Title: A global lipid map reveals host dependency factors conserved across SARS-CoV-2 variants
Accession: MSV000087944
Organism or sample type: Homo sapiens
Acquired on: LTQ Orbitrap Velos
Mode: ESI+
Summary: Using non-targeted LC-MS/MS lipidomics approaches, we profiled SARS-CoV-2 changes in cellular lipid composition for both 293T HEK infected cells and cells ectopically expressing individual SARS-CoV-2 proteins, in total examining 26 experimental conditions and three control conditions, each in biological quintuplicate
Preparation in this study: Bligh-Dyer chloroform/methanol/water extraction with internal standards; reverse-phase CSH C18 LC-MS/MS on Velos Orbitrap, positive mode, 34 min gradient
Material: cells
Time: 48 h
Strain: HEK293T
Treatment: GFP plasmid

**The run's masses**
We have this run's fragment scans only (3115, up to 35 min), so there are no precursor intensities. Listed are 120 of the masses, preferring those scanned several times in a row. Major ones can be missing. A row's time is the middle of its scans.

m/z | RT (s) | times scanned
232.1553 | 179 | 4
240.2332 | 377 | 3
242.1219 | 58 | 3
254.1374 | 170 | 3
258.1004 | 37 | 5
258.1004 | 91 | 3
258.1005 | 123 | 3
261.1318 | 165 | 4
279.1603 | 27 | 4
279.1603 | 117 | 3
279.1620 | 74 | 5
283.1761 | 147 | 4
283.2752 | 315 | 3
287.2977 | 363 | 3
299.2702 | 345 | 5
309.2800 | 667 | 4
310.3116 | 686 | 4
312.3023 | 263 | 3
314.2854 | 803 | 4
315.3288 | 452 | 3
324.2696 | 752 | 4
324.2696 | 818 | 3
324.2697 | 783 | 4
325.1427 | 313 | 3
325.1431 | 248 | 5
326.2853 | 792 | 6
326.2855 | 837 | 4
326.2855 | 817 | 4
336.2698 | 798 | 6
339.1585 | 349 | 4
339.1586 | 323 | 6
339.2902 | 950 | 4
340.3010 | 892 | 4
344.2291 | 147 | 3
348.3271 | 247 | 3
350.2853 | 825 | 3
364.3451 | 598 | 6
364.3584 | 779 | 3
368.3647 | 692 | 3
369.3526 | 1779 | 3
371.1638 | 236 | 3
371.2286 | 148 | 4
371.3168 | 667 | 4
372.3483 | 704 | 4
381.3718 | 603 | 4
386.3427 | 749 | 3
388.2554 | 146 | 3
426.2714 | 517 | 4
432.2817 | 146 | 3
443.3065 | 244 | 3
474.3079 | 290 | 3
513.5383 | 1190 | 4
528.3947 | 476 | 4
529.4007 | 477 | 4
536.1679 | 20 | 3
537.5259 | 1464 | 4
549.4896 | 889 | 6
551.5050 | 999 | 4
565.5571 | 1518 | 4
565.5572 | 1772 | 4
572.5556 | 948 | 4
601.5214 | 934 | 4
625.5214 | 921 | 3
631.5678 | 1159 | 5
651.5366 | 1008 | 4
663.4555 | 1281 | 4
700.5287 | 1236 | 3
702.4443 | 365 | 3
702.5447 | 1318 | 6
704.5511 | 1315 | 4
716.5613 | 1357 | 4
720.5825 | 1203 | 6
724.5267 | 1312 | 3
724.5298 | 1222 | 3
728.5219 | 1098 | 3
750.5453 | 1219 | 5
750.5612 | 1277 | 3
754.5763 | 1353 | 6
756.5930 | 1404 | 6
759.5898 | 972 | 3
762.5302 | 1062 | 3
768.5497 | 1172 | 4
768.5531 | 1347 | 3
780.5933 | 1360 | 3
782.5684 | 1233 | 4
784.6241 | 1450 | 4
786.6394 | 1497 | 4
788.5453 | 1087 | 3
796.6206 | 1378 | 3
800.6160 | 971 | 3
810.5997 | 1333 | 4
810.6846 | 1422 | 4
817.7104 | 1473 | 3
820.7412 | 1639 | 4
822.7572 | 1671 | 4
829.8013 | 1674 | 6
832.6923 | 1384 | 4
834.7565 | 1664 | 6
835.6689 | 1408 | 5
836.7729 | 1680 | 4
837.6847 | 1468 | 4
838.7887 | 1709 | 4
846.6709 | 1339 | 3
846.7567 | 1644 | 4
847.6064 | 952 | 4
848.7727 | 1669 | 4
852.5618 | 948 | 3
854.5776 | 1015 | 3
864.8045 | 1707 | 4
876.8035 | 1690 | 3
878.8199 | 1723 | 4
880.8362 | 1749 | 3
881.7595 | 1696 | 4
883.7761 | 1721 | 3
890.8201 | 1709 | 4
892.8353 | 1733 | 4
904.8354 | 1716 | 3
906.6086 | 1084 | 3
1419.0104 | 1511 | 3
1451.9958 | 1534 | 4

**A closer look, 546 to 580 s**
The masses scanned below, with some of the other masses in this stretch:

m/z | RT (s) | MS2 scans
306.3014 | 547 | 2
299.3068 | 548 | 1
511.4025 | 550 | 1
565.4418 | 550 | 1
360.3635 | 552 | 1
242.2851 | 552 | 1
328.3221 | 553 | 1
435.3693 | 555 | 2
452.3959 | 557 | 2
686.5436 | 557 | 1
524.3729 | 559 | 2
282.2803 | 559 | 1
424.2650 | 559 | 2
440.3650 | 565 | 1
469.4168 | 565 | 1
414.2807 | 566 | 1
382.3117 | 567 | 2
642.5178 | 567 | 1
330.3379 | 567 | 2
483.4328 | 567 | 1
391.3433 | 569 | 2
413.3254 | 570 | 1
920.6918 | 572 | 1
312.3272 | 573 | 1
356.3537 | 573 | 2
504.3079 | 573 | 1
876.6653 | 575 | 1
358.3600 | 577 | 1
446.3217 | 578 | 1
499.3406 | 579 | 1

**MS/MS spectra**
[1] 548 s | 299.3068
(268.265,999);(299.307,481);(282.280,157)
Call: C18H39N2O+; most likely C18H38N2O as [M+H]+. No structure assigned. Confidence 1.00.
Candidates for C18H38N2O [M+H]+, with the chance of each:
N-[3-(methylamino)propyl]tetradecanamide, CCCCCCCCCCCCCC(=O)NCCCNC (44%)
something else (56%)
Fragment ions:
m/z 299.307 C18H39N2O+ (precursor)
m/z 282.280 C18H36NO+ loss of NH3
m/z 268.265 C17H34NO+ loss of CH5N

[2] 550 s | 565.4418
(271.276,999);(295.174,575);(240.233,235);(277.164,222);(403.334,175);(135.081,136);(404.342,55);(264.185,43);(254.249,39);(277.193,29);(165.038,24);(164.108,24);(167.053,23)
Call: Tentative formulas, best first: C33H61N2O3S+ 0.51. The first would be C33H60N2O3S as [M+H]+. Assuming C33H61N2O3S+: assigned ions: 403.334 C25H43N2O2+, 295.174 C17H27O2S+, 277.164 C17H25OS+, 271.276 C16H35N2O+, 240.233 C15H30NO+, 135.081 C9H11O+. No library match.

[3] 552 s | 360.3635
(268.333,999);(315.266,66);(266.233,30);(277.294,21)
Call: Best ion formula, uncertain: C25H46N+. Much of the strong signal is not assigned to this ion.

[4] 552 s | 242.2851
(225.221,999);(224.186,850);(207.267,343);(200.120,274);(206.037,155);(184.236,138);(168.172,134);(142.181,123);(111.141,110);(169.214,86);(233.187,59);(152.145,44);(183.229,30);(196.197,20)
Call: Best ion formula, uncertain: C16H36N+. Much of the strong signal is not assigned to this ion.

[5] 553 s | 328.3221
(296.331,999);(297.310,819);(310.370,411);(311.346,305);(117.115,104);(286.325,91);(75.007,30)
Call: Composition C20H42NO2+; not identified further. Much of the strong signal is not assigned to this ion.

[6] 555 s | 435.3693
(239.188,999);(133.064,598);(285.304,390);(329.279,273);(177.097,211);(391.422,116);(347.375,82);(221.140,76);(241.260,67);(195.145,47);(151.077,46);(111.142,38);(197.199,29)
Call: Composition C24H51O6+; not identified further. A better scan would help confirm this. Much of the strong signal is not assigned to this ion.

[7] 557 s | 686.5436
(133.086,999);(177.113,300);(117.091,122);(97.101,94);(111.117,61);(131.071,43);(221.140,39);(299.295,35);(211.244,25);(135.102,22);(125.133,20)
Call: [M+NH4]+ of C35H72O11; a weak lead is CCCCCCCCCCCCCCCOCCOCCOCCOCCOCCOCCOCCOCCOCCOCCO or something close to it. Confidence 0.52. Class: Organooxygen compounds.
Candidates for C35H72O11 [M+NH4]+, with the chance of each:
CCCCCCCCCCCCCCCOCCOCCOCCOCCOCCOCCOCCOCCOCCOCCO (33%)
something else (67%)
Fragment ions:
m/z 177.113 C8H17O4+
m/z 133.086 C6H13O3+
m/z 131.071 C6H11O3+
m/z 117.091 C6H13O2+
m/z 111.117 C8H15+
m/z 97.101 C7H13+

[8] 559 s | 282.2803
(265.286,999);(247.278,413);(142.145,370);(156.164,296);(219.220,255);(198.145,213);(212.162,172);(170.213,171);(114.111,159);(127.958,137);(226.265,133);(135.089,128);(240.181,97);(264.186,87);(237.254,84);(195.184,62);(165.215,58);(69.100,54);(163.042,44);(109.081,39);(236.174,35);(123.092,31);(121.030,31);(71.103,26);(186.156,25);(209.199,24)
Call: Best ion formula, uncertain: C18H36NO+. A better scan would help confirm this. Much of the strong signal is not assigned to this ion.

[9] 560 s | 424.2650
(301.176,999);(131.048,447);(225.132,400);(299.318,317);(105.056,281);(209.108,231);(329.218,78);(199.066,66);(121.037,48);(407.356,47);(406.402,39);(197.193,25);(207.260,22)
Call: Composition C30H34NO+; not identified further. A better scan would help confirm this. Much of the strong signal is not assigned to this ion.

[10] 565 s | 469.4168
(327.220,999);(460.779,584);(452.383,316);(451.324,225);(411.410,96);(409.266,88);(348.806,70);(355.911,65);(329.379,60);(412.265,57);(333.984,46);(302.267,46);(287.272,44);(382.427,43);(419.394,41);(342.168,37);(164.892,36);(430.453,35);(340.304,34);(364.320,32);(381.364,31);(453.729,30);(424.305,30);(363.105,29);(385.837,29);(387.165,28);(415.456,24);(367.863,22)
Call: Composition C31H53N2O+; not identified further. A better scan would help confirm this. Much of the strong signal is not assigned to this ion.

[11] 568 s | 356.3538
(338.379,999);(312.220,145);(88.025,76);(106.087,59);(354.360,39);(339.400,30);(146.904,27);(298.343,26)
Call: Composition C22H46NO2+; not identified further. A better scan would help confirm this. Much of the strong signal is not assigned to this ion.

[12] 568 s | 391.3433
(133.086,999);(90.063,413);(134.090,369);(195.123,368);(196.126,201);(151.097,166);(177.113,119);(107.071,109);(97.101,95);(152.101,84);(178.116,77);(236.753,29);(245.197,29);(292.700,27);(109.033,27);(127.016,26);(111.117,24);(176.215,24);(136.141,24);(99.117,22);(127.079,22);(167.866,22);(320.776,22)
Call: [M+H]+ of C22H46O5; a weak lead is 2-[2-[2-(2-tetradecoxyethoxy)ethoxy]ethoxy]ethanol, CCCCCCCCCCCCCCOCCOCCOCCOCCO or something close to it. Confidence 0.53. Class: Organooxygen compounds.
Fragment ions:
m/z 195.123 C8H19O5+
m/z 151.097 C6H15O4+
m/z 107.071 C4H11O3+
m/z 97.101 C7H13+

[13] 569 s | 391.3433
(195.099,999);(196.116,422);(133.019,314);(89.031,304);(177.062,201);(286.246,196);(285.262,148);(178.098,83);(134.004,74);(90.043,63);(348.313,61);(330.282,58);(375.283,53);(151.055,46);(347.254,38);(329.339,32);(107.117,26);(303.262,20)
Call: Composition C22H47O5+; not identified further. A better scan would help confirm this. Much of the strong signal is not assigned to this ion.

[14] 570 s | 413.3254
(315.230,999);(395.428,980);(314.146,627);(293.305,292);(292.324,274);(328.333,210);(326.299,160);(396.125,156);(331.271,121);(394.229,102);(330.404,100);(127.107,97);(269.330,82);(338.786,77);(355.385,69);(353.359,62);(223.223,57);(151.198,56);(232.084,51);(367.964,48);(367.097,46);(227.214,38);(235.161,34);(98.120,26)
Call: Elutes with scan 12, and the two masses fit one molecule, C22H46O5, as [M+H]+ there and [M+Na]+ here. So this ion is probably C22H46NaO5+.

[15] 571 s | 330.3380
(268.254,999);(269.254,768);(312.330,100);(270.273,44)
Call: Best ion formula, uncertain: C20H44NO2+. A better scan would help confirm this. Much of the strong signal is not assigned to this ion.

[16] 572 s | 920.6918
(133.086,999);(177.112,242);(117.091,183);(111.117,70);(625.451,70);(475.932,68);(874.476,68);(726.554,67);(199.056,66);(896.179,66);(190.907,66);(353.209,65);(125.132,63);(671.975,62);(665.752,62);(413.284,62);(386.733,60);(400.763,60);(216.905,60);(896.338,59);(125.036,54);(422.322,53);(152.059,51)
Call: C46H98NO16+; most likely C46H94O16 as [M+NH4]+. No structure assigned. A better scan would help confirm this. Confidence 0.75.
Candidates for C46H94O16 [M+NH4]+, with the chance of each:
CCCCCCCCCCCCCCCCOCCOCCOCCOCCOCCOCCOCCOCCOCCOCCOCCOCCOCCOCCOCCO (33%)
something else (67%)
Fragment ions:
m/z 177.112 C8H17O4+
m/z 133.086 C6H13O3+
m/z 125.132 C9H17+
m/z 117.091 C6H13O2+
m/z 111.117 C8H15+

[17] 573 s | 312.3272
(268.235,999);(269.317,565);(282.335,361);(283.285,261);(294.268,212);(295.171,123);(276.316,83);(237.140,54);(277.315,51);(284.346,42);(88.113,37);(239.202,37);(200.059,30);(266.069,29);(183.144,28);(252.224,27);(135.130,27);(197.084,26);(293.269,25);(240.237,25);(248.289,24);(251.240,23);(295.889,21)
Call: Best ion formula, uncertain: C20H42NO+. A better scan would help confirm this. Much of the strong signal is not assigned to this ion.

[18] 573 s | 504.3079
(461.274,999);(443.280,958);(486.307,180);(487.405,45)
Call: Best ion formula, uncertain: C23H48NNaO7P+. A better scan would help confirm this. Much of the strong signal is not assigned to this ion.

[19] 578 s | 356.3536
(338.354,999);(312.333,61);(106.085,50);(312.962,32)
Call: Best ion formula, uncertain: C22H46NO2+. Much of the strong signal is not assigned to this ion.

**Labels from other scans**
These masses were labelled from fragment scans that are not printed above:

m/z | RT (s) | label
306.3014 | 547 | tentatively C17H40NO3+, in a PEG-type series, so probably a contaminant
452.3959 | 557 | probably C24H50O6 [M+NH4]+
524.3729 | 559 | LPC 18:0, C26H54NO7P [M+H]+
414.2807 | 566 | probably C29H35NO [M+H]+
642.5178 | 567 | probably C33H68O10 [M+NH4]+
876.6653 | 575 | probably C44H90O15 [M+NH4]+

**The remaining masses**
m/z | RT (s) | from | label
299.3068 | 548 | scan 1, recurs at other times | probably C18H38N2O [M+H]+ (perhaps background, or a peak's tail)
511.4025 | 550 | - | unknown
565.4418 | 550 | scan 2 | unknown
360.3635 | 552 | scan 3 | tentatively C25H46N+ (the spectrum may be mixed)
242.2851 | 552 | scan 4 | tentatively C16H36N+ (the spectrum may be mixed)
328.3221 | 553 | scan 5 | probably C20H42NO2+ (the spectrum may be mixed)
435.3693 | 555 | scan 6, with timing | probably [M+H]+ of the molecule that gives 452.3959 (C24H50O6)
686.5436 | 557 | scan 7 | tentatively CCCCCCCCCCCCCCCOCCOCCOCCOCCOCCOCCOCCOCCOCCOCCO or an isomer, C35H72O11 [M+NH4]+, usually a lab contaminant
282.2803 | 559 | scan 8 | tentatively C18H36NO+ (the spectrum may be mixed)
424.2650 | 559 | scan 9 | probably C30H34NO+ (the spectrum may be mixed)
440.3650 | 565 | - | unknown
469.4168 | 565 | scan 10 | probably C31H53N2O+ (the spectrum may be mixed)
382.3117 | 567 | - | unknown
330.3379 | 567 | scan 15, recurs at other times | tentatively C20H44NO2+ (the spectrum may be mixed) (perhaps background, or a peak's tail)
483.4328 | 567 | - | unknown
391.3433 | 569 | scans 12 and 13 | tentatively 2-[2-[2-(2-tetradecoxyethoxy)ethoxy]ethoxy]ethanol or an isomer, C22H46O5 [M+H]+, usually a lab contaminant
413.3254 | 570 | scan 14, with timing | probably [M+Na]+ of the molecule that gives 391.3433 (C22H46O5), usually a lab contaminant
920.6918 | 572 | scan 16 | probably C46H94O16 [M+NH4]+
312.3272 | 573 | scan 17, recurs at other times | tentatively C20H42NO+ (the spectrum may be mixed) (perhaps background, or a peak's tail)
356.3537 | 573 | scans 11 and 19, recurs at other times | probably C22H46NO2+ (the spectrum may be mixed) (perhaps background, or a peak's tail)
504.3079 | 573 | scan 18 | tentatively C23H48NNaO7P+ (the spectrum may be mixed)
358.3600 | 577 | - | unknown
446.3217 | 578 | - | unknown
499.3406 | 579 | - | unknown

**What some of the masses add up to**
- At 557 s, 2 masses probably come from one molecule, C24H50O6: 452.3959 [M+NH4]+ and 435.3693 [M+H]+.
- At 569 s, 2 masses probably come from one molecule, tentatively 2-[2-[2-(2-tetradecoxyethoxy)ethoxy]ethoxy]ethanol or an isomer (C22H46O5), usually a lab contaminant: 391.3433 [M+H]+ and 413.3254 [M+Na]+.